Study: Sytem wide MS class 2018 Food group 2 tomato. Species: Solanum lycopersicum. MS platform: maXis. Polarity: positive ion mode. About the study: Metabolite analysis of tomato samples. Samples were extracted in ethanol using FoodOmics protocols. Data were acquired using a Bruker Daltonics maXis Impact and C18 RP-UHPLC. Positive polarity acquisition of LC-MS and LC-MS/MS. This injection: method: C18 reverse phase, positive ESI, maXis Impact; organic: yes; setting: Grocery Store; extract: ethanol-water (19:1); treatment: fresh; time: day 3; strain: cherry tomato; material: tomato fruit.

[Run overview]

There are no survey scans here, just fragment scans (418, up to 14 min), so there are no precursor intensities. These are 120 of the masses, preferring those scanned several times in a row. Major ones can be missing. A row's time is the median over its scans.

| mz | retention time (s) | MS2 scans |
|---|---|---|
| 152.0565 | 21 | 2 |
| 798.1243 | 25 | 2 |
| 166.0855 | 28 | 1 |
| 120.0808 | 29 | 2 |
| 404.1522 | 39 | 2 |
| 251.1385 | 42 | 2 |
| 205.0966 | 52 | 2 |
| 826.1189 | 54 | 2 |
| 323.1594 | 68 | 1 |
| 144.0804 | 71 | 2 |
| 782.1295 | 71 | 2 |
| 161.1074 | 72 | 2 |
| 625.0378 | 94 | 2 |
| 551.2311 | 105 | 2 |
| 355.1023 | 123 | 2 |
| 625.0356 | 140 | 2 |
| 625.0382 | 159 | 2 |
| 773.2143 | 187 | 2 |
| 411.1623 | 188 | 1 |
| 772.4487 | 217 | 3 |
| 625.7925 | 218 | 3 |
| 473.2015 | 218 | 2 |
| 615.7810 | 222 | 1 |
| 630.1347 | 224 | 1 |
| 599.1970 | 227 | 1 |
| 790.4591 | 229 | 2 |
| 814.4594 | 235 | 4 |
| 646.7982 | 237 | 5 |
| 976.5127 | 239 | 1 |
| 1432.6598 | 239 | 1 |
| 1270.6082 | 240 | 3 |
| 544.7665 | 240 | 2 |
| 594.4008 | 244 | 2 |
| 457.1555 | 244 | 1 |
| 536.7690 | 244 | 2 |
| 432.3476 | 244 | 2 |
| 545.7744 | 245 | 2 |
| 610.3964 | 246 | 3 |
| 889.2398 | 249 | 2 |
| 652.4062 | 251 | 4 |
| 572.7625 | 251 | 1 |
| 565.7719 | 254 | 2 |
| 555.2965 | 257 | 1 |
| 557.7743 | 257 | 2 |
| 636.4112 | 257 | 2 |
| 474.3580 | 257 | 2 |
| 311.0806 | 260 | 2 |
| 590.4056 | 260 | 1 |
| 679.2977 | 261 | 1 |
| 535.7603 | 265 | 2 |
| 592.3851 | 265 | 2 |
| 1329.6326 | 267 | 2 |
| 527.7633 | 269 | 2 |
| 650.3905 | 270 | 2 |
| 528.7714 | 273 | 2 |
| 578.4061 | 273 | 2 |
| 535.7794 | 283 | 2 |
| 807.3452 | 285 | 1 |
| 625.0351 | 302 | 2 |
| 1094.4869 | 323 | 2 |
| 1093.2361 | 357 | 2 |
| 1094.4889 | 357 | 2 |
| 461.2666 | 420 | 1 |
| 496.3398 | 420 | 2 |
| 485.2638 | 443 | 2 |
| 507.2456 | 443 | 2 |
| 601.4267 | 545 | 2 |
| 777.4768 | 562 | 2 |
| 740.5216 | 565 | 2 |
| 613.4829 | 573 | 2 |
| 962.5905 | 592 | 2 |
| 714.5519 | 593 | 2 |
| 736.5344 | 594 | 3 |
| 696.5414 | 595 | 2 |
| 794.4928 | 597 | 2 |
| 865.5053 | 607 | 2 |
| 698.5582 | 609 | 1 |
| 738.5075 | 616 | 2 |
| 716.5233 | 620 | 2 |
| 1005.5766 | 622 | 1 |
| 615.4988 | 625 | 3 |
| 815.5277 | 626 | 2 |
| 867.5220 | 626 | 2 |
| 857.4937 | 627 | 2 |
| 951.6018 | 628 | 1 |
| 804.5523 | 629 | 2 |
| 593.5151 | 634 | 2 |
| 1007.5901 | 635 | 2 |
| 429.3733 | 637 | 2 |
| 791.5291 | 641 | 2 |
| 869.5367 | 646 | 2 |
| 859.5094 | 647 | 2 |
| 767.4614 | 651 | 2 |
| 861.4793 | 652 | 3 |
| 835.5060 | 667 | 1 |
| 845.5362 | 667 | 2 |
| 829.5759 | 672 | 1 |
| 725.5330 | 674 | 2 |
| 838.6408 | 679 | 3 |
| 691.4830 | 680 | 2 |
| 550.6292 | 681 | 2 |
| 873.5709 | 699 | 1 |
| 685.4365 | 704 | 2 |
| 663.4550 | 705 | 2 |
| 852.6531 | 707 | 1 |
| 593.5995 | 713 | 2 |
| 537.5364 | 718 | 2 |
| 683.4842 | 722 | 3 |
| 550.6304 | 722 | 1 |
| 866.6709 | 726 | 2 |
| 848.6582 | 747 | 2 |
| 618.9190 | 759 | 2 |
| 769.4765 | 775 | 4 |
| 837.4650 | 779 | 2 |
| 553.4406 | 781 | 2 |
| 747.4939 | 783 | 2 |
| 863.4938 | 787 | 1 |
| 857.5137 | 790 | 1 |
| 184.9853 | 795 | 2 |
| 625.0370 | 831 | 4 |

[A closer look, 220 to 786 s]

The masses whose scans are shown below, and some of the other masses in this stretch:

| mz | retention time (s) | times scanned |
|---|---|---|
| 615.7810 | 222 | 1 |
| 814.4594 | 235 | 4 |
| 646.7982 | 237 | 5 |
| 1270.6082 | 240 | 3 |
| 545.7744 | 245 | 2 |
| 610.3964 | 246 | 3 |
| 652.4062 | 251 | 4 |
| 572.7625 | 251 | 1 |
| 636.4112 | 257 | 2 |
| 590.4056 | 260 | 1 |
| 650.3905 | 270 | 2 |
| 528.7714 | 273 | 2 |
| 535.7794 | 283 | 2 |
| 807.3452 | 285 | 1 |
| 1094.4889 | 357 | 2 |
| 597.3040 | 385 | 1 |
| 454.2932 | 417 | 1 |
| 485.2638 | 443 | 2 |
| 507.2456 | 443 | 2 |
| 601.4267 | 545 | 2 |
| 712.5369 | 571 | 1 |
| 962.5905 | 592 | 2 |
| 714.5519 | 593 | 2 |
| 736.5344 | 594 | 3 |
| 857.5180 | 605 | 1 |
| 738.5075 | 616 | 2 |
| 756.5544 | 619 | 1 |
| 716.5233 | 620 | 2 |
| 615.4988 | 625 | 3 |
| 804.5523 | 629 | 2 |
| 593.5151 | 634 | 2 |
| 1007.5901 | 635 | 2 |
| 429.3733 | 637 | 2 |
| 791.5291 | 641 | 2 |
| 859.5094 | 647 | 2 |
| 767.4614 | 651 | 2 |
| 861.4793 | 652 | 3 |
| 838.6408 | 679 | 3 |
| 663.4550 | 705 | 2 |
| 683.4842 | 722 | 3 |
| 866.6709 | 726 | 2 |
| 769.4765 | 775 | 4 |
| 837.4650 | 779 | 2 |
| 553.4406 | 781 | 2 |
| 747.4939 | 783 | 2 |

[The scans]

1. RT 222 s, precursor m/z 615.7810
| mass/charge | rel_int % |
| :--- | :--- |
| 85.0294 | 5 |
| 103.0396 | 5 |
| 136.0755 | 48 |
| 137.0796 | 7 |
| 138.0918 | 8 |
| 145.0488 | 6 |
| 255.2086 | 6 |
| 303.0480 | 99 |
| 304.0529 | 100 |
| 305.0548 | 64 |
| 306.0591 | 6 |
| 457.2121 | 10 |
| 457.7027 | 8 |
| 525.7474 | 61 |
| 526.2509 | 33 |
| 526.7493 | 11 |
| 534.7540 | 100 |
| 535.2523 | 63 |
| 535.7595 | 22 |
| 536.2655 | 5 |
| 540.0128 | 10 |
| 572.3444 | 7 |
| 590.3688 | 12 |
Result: By mass alone: 138.0918 C8H12NO+, 103.0396 C4H7O3+, 85.0294 C4H5O2+. No formula scored well. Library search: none.

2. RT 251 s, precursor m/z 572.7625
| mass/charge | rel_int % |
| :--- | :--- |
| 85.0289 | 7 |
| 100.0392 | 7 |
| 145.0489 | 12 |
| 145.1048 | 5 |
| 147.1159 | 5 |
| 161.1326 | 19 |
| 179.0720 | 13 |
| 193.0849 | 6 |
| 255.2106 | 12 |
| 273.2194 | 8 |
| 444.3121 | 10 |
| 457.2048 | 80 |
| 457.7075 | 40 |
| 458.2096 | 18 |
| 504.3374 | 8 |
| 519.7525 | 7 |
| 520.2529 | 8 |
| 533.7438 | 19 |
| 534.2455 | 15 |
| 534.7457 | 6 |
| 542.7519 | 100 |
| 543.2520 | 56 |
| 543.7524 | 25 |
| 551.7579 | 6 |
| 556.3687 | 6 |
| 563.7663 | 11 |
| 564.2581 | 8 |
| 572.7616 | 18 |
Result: Mass differences fit CH2O to 542.7519. By mass alone: 161.1326 C12H17+, 100.0392 C4H6NO2+, 85.0289 C4H5O2+. No formula scored well. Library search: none.

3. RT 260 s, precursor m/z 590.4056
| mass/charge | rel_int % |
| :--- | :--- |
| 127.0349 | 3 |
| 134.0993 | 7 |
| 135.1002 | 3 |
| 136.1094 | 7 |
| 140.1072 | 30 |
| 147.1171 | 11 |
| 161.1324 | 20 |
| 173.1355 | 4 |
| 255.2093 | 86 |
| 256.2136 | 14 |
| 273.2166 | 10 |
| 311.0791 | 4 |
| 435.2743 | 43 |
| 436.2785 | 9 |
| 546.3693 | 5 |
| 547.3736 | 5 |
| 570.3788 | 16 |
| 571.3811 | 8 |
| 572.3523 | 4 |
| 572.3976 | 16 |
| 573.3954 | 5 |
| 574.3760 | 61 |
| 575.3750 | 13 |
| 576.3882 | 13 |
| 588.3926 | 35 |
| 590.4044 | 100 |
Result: C34H56NO7+; most likely C34H55NO7 as [M+H]+. No structure assigned.
Peak assignments:
- m/z 590.4044 C34H56NO7+ (precursor)
- m/z 576.3882 C33H54NO7+ (CH2 lost)
- m/z 574.3760 C33H52NO7+ (CH4 lost)
- m/z 572.3976 C34H54NO6+ (H2O lost)
- m/z 435.2743 C25H39O6+ (C9H17NO lost)
- m/z 255.2093 C19H27+
- m/z 161.1324 C12H17+
- m/z 147.1171 C11H15+
- m/z 140.1072 C8H14NO+

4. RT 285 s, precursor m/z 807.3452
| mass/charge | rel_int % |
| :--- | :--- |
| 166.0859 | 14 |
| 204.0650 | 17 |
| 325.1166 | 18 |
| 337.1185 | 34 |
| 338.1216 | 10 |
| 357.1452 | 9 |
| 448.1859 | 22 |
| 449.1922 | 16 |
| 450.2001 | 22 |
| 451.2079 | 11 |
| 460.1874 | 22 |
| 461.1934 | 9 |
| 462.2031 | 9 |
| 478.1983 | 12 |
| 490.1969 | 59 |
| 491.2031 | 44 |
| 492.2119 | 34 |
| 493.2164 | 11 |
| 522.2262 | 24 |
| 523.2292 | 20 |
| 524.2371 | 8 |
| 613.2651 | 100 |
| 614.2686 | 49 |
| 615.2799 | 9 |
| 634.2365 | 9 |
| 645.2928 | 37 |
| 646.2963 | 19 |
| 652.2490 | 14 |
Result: Tentatively C=CC1=C(C)C(Cc2[nH]c(C3c4[nH]c(Cc5[nH]c(C=O)c(C)c5CCOC5OC(CO)C(O)C(O)C5O)c(C)c4C(=O)C3C(=O)OC)c(CCC(=O)O)c2C)NC1=O or a related isomer (C41H50N4O13, [M+H]+). Likely class: Tetrapyrroles and derivatives.
Peak assignments:
- m/z 652.2490 C33H38N3O11+ (C8H13NO2 lost)
- m/z 646.2963 C32H44N3O11+ (C9H7NO2 lost)
- m/z 645.2928 C35H41N4O8+ (C6H10O5 lost)
- m/z 523.2292 C25H35N2O10+
- m/z 492.2119 C27H30N3O6+
- m/z 491.2031 C24H31N2O9+
- m/z 490.1969 C27H28N3O6+
- m/z 478.1983 C26H28N3O6+
- m/z 462.2031 C26H28N3O5+
- m/z 460.1874 C26H26N3O5+
- m/z 451.2079 C22H31N2O8+
- m/z 449.1922 C22H29N2O8+
- m/z 448.1859 C25H26N3O5+
- m/z 357.1452 C19H21N2O5+
- m/z 204.0650 C11H10NO3+
- m/z 166.0859 C9H12NO2+

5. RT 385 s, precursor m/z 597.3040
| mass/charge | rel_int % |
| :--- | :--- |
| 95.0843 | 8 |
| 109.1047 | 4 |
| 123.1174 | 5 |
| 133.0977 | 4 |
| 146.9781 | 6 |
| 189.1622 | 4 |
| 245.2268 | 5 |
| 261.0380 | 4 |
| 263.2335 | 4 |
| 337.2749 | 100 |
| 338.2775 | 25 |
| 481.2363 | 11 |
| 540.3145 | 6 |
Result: A weak lead: LPI 18:2, C27H49O12P, [M+H]+.
Peak assignments:
- m/z 481.2363 C25H38O7P+
- m/z 337.2749 C21H37O3+
- m/z 245.2268 C18H29+
- m/z 123.1174 C9H15+

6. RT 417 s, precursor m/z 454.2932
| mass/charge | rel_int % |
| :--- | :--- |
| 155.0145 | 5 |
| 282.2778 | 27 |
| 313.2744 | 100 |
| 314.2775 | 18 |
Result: Probably LPE 16:0, C21H44NO7P, as [M+H]+.
Peak assignments:
- m/z 313.2744 C19H37O3+ (C2H8NO4P lost)
- m/z 282.2778 C18H36NO+ (C3H9O6P lost)

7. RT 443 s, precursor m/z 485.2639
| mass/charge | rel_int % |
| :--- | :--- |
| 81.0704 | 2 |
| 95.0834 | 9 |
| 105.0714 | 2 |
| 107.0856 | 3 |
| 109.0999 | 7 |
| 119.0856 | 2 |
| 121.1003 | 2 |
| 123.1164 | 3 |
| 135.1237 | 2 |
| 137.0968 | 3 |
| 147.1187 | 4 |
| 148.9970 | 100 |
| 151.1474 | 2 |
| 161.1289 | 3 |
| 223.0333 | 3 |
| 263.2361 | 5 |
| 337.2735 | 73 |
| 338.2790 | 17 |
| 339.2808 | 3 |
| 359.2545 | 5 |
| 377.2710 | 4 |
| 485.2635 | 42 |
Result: Tentatively CCCCCC=CCC=CCCCCCCCC(=O)OCC(O)COP(=O)(O)OCC or a related isomer (C23H43O7P, [M+Na]+). Likely class: Glycerophospholipids.
Candidates for C23H43O7P [M+Na]+, with the chance of each:
- CCCCCC=CCC=CCCCCCCCC(=O)OCC(O)COP(=O)(O)OCC, p=0.35
- CCCCCC=CCC=CCCCCCCCC(=O)OCC(O)COP(=O)(OC)OC (in silico), p=0.07
- other, p=0.58
Peak assignments:
- m/z 485.2635 C23H43NaO7P+ (precursor)
- m/z 359.2545 C21H36NaO3+ (C2H7O4P lost)
- m/z 148.9970 C2H7NaO4P+

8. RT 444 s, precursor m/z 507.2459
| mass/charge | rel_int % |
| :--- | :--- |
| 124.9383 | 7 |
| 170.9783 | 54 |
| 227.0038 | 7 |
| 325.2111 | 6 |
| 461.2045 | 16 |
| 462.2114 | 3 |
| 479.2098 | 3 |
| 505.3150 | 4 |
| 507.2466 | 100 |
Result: Comes out with scan 7, and together they fit one molecule, C23H43O7P, as [M+Na]+ there and [M+2Na-H]+ here. Without that clue: Mass differences fit C2H6O to 461.2045. Ranked ion formulas (unconfirmed): C23H39O12+, score 0.08. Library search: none.

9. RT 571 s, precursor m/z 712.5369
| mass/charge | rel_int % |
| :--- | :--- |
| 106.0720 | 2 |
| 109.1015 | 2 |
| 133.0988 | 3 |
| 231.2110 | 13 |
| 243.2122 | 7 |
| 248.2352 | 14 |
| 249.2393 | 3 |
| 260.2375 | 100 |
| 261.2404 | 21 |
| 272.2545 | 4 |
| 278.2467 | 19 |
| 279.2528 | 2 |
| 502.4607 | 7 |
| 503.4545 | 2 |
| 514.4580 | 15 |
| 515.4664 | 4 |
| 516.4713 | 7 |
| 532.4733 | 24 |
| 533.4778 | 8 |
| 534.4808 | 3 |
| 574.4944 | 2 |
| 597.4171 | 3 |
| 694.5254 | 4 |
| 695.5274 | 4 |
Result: A weak lead: HexCer 34:3;O3, C40H73NO9, [M+H]+.
Peak assignments:
- m/z 694.5254 C40H72NO8+ (H2O lost)
- m/z 532.4733 C34H62NO3+ (C6H12O6 lost)
- m/z 515.4664 C31H63O5+ (C9H11NO4 lost)
- m/z 502.4607 C33H60NO2+
- m/z 278.2467 C18H32NO+
- m/z 260.2375 C18H30N+
- m/z 243.2122 C18H27+
- m/z 231.2110 C17H27+

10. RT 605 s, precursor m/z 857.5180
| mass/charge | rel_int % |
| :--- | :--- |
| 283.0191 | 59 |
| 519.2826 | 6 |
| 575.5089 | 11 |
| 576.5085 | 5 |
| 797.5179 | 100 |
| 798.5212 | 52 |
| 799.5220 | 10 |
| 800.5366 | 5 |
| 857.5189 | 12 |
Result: C43H79NaO13P+; most likely C43H79O13P as [M+Na]+. No structure assigned. Likely class: Glycerophospholipids. This scan alone may not settle the call.
Peak assignments:
- m/z 857.5189 C43H79NaO13P+ (precursor)
- m/z 283.0191 C6H13NaO9P+

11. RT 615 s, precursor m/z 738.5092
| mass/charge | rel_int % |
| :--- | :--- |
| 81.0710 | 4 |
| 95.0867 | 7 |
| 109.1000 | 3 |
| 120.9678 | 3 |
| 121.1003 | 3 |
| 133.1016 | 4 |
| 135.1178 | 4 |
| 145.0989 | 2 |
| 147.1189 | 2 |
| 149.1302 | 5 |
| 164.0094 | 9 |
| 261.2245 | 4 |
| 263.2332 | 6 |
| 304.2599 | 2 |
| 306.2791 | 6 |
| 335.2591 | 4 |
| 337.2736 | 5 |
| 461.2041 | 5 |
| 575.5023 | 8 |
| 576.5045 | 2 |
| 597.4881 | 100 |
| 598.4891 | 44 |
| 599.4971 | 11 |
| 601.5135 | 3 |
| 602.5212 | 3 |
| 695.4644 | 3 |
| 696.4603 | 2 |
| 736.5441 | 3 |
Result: PE 36:5, C41H72NO8P, [M+H]+; phosphatidylethanolamine by its class-specific fragments.
Peak assignments:
- m/z 597.4881 C39H65O4+ (C2H8NO4P lost)
- m/z 575.5023 C37H67O4+ (C4H6NO4P lost)
- m/z 337.2736 C21H37O3+
- m/z 306.2791 C20H36NO+
- m/z 135.1178 C10H15+
- m/z 133.1016 C10H13+

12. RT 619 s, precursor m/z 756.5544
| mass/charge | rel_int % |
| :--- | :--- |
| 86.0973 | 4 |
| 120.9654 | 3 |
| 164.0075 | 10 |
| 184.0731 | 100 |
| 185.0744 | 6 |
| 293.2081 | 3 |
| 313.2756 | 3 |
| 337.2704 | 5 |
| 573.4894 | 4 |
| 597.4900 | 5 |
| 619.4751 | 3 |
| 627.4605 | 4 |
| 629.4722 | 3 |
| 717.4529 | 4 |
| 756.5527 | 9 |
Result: Level 3: PC 34:3 | C42H78NO8P | [M+H]+.
Peak assignments:
- m/z 756.5527 C42H79NO8P+ (precursor)
- m/z 597.4900 C39H65O4+
- m/z 184.0731 C5H15NO4P+

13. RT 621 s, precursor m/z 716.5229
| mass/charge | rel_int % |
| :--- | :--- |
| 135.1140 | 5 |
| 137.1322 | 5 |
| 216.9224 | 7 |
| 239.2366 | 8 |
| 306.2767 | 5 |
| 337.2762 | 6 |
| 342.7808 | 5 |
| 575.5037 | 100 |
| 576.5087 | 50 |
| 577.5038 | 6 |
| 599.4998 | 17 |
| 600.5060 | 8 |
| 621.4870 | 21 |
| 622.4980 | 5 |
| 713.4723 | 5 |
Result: Fragments are those of a phosphatidylethanolamine. Mass fits PE 34:2, C39H74NO8P, as [M+H]+. Only the total of carbons and double bonds is known.
Peak assignments:
- m/z 622.4980 C37H69NO4P+ (C2H6O4 lost)
- m/z 621.4870 C34H70O7P+ (C5H5NO lost)
- m/z 576.5087 C33H71NO4P+ (C6H4O4 lost)
- m/z 575.5037 C37H67O4+ (C2H8NO4P lost)
- m/z 239.2366 C16H31O+
- m/z 137.1322 C10H17+

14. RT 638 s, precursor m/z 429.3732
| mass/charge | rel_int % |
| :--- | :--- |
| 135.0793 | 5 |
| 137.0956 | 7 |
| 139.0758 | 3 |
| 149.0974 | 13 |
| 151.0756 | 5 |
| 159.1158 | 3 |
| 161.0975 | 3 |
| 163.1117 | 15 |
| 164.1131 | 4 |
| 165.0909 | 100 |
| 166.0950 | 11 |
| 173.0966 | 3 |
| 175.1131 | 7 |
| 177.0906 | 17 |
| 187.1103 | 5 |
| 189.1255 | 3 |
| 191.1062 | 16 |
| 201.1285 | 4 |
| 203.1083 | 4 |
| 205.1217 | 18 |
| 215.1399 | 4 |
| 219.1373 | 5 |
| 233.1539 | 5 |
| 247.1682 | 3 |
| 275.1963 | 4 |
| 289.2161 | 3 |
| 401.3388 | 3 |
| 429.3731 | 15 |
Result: Ion formula C29H49O2+; adduct and structure open. Likely class: Prenol lipids.
Peak assignments:
- m/z 429.3731 C29H49O2+ (precursor)
- m/z 233.1539 C15H21O2+ (C14H28 lost)
- m/z 219.1373 C14H19O2+
- m/z 205.1217 C13H17O2+
- m/z 191.1062 C12H15O2+
- m/z 177.0906 C11H13O2+
- m/z 165.0909 C10H13O2+
- m/z 163.1117 C11H15O+
- m/z 151.0756 C9H11O2+
- m/z 137.0956 C9H13O+

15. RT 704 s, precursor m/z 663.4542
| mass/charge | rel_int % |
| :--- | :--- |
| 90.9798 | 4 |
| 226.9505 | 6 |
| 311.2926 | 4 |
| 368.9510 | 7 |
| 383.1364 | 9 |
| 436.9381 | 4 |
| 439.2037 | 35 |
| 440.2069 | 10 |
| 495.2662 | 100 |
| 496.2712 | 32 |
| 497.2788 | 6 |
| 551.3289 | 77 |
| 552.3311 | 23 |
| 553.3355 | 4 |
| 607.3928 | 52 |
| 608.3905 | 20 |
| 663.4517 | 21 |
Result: Putatively Tris(2,4-di-tert-butylphenyl)phosphate (C42H63O4P, [M+H]+): c1(C(C)(C)C)cc(C(C)(C)C)ccc1OP(=O)(Oc1ccc(C(C)(C)C)cc1C(C)(C)C)Oc1ccc(C(C)(C)C)cc1C(C)(C)C. Class: Organic acids and derivatives > Organic phosphoric acids and derivatives.
Peak assignments:
- m/z 663.4517 C42H64O4P+ (precursor)
- m/z 607.3928 C38H56O4P+ (C4H8 lost)
- m/z 551.3289 C34H48O4P+ (C8H16 lost)
- m/z 497.2788 C30H42O4P+ (C12H22 lost)
- m/z 495.2662 C30H40O4P+ (C12H24 lost)
- m/z 439.2037 C26H32O4P+

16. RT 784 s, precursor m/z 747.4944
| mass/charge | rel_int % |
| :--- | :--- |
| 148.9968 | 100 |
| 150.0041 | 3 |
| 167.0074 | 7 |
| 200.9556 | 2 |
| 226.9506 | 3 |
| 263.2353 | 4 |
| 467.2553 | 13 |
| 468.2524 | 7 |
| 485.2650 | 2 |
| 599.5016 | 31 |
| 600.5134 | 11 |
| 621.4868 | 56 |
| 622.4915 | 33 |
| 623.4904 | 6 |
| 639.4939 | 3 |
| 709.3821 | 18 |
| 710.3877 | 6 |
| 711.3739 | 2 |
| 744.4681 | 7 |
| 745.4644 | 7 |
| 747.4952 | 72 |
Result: C41H73NaO8P+; most likely C41H73O8P as [M+Na]+. No structure assigned. Likely class: Glycerophospholipids.
Peak assignments:
- m/z 747.4952 C41H73NaO8P+ (precursor)
- m/z 600.5134 C39H68O4+•
- m/z 263.2353 C16H32NaO+
- m/z 167.0074 C2H9NaO5P+
- m/z 148.9968 C2H7NaO4P+

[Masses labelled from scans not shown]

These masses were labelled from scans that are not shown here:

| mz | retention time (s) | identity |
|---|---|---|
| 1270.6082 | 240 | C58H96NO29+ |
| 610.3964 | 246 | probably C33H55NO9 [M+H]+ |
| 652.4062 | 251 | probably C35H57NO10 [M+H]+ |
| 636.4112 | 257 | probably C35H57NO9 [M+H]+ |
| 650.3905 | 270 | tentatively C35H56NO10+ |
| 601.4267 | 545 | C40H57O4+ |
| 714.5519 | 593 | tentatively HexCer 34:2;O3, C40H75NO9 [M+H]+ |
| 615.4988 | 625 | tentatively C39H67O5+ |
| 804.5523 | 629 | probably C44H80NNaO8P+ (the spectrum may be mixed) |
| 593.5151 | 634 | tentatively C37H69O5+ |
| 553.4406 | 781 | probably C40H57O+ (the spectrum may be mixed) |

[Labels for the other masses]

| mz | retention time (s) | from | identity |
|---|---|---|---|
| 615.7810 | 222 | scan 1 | no label |
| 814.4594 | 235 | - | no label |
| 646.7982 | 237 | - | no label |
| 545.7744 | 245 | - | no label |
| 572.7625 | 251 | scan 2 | no label |
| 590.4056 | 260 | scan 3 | probably C34H55NO7 [M+H]+ |
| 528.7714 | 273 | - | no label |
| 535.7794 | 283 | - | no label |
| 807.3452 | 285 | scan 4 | tentatively C=CC1=C(C)C(Cc2[nH]c(C3c4[nH]c(Cc5[nH]c(C=O)c(C)c5CCOC5OC(CO)C(O)C(O)C5O)c(C)c4C(=O)C3C(=O)OC)c(CCC(=O)O)c2C)NC1=O or an isomer, C41H50N4O13 [M+H]+ |
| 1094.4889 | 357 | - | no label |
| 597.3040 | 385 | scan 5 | tentatively LPI 18:2, C27H49O12P [M+H]+ |
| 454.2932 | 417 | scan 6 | likely LPE 16:0, C21H44NO7P [M+H]+ |
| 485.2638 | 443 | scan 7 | tentatively CCCCCC=CCC=CCCCCCCCC(=O)OCC(O)COP(=O)(O)OCC or an isomer, C23H43O7P [M+Na]+ |
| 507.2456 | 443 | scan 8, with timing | probably [M+2Na-H]+ of the molecule that gives 485.2638 (tentatively CCCCCC=CCC=CCCCCCCCC(=O)OCC(O)COP(=O)(O)OCC or an isomer) |
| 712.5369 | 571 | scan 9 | tentatively HexCer 34:3;O3, C40H73NO9 [M+H]+ |
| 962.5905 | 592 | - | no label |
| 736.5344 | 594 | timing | probably [M+Na]+ of the molecule that gives 714.5519 (tentatively HexCer 34:2;O3) |
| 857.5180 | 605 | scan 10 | probably C43H79O13P [M+Na]+ |
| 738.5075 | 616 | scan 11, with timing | PE 36:5, C41H72NO8P [M+H]+, though it may just be [M+Na]+ of the molecule that gives 716.5233 (PE 34:2) |
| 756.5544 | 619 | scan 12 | PC 34:3, C42H78NO8P [M+H]+ |
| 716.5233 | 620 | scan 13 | PE 34:2, C39H74NO8P [M+H]+ |
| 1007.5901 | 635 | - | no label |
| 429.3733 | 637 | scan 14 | C29H49O2+ |
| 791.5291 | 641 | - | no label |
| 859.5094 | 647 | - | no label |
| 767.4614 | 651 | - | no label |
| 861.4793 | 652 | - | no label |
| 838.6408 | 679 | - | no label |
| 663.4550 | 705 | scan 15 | putatively Tris(2,4-di-tert-butylphenyl)phosphate, C42H63O4P [M+H]+, usually a lab contaminant |
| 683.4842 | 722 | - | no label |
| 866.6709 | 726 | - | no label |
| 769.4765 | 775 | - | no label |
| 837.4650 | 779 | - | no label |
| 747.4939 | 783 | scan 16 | probably C41H73O8P [M+Na]+ |

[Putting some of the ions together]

- At 443 s, 2 masses probably come from one molecule, tentatively CCCCCC=CCC=CCCCCCCCC(=O)OCC(O)COP(=O)(O)OCC or an isomer (C23H43O7P): 485.2638 [M+Na]+ and 507.2456 [M+2Na-H]+.
- At 593 s, 2 masses probably come from one molecule, tentatively HexCer 34:2;O3 (C40H75NO9): 714.5519 [M+H]+ and 736.5344 [M+Na]+.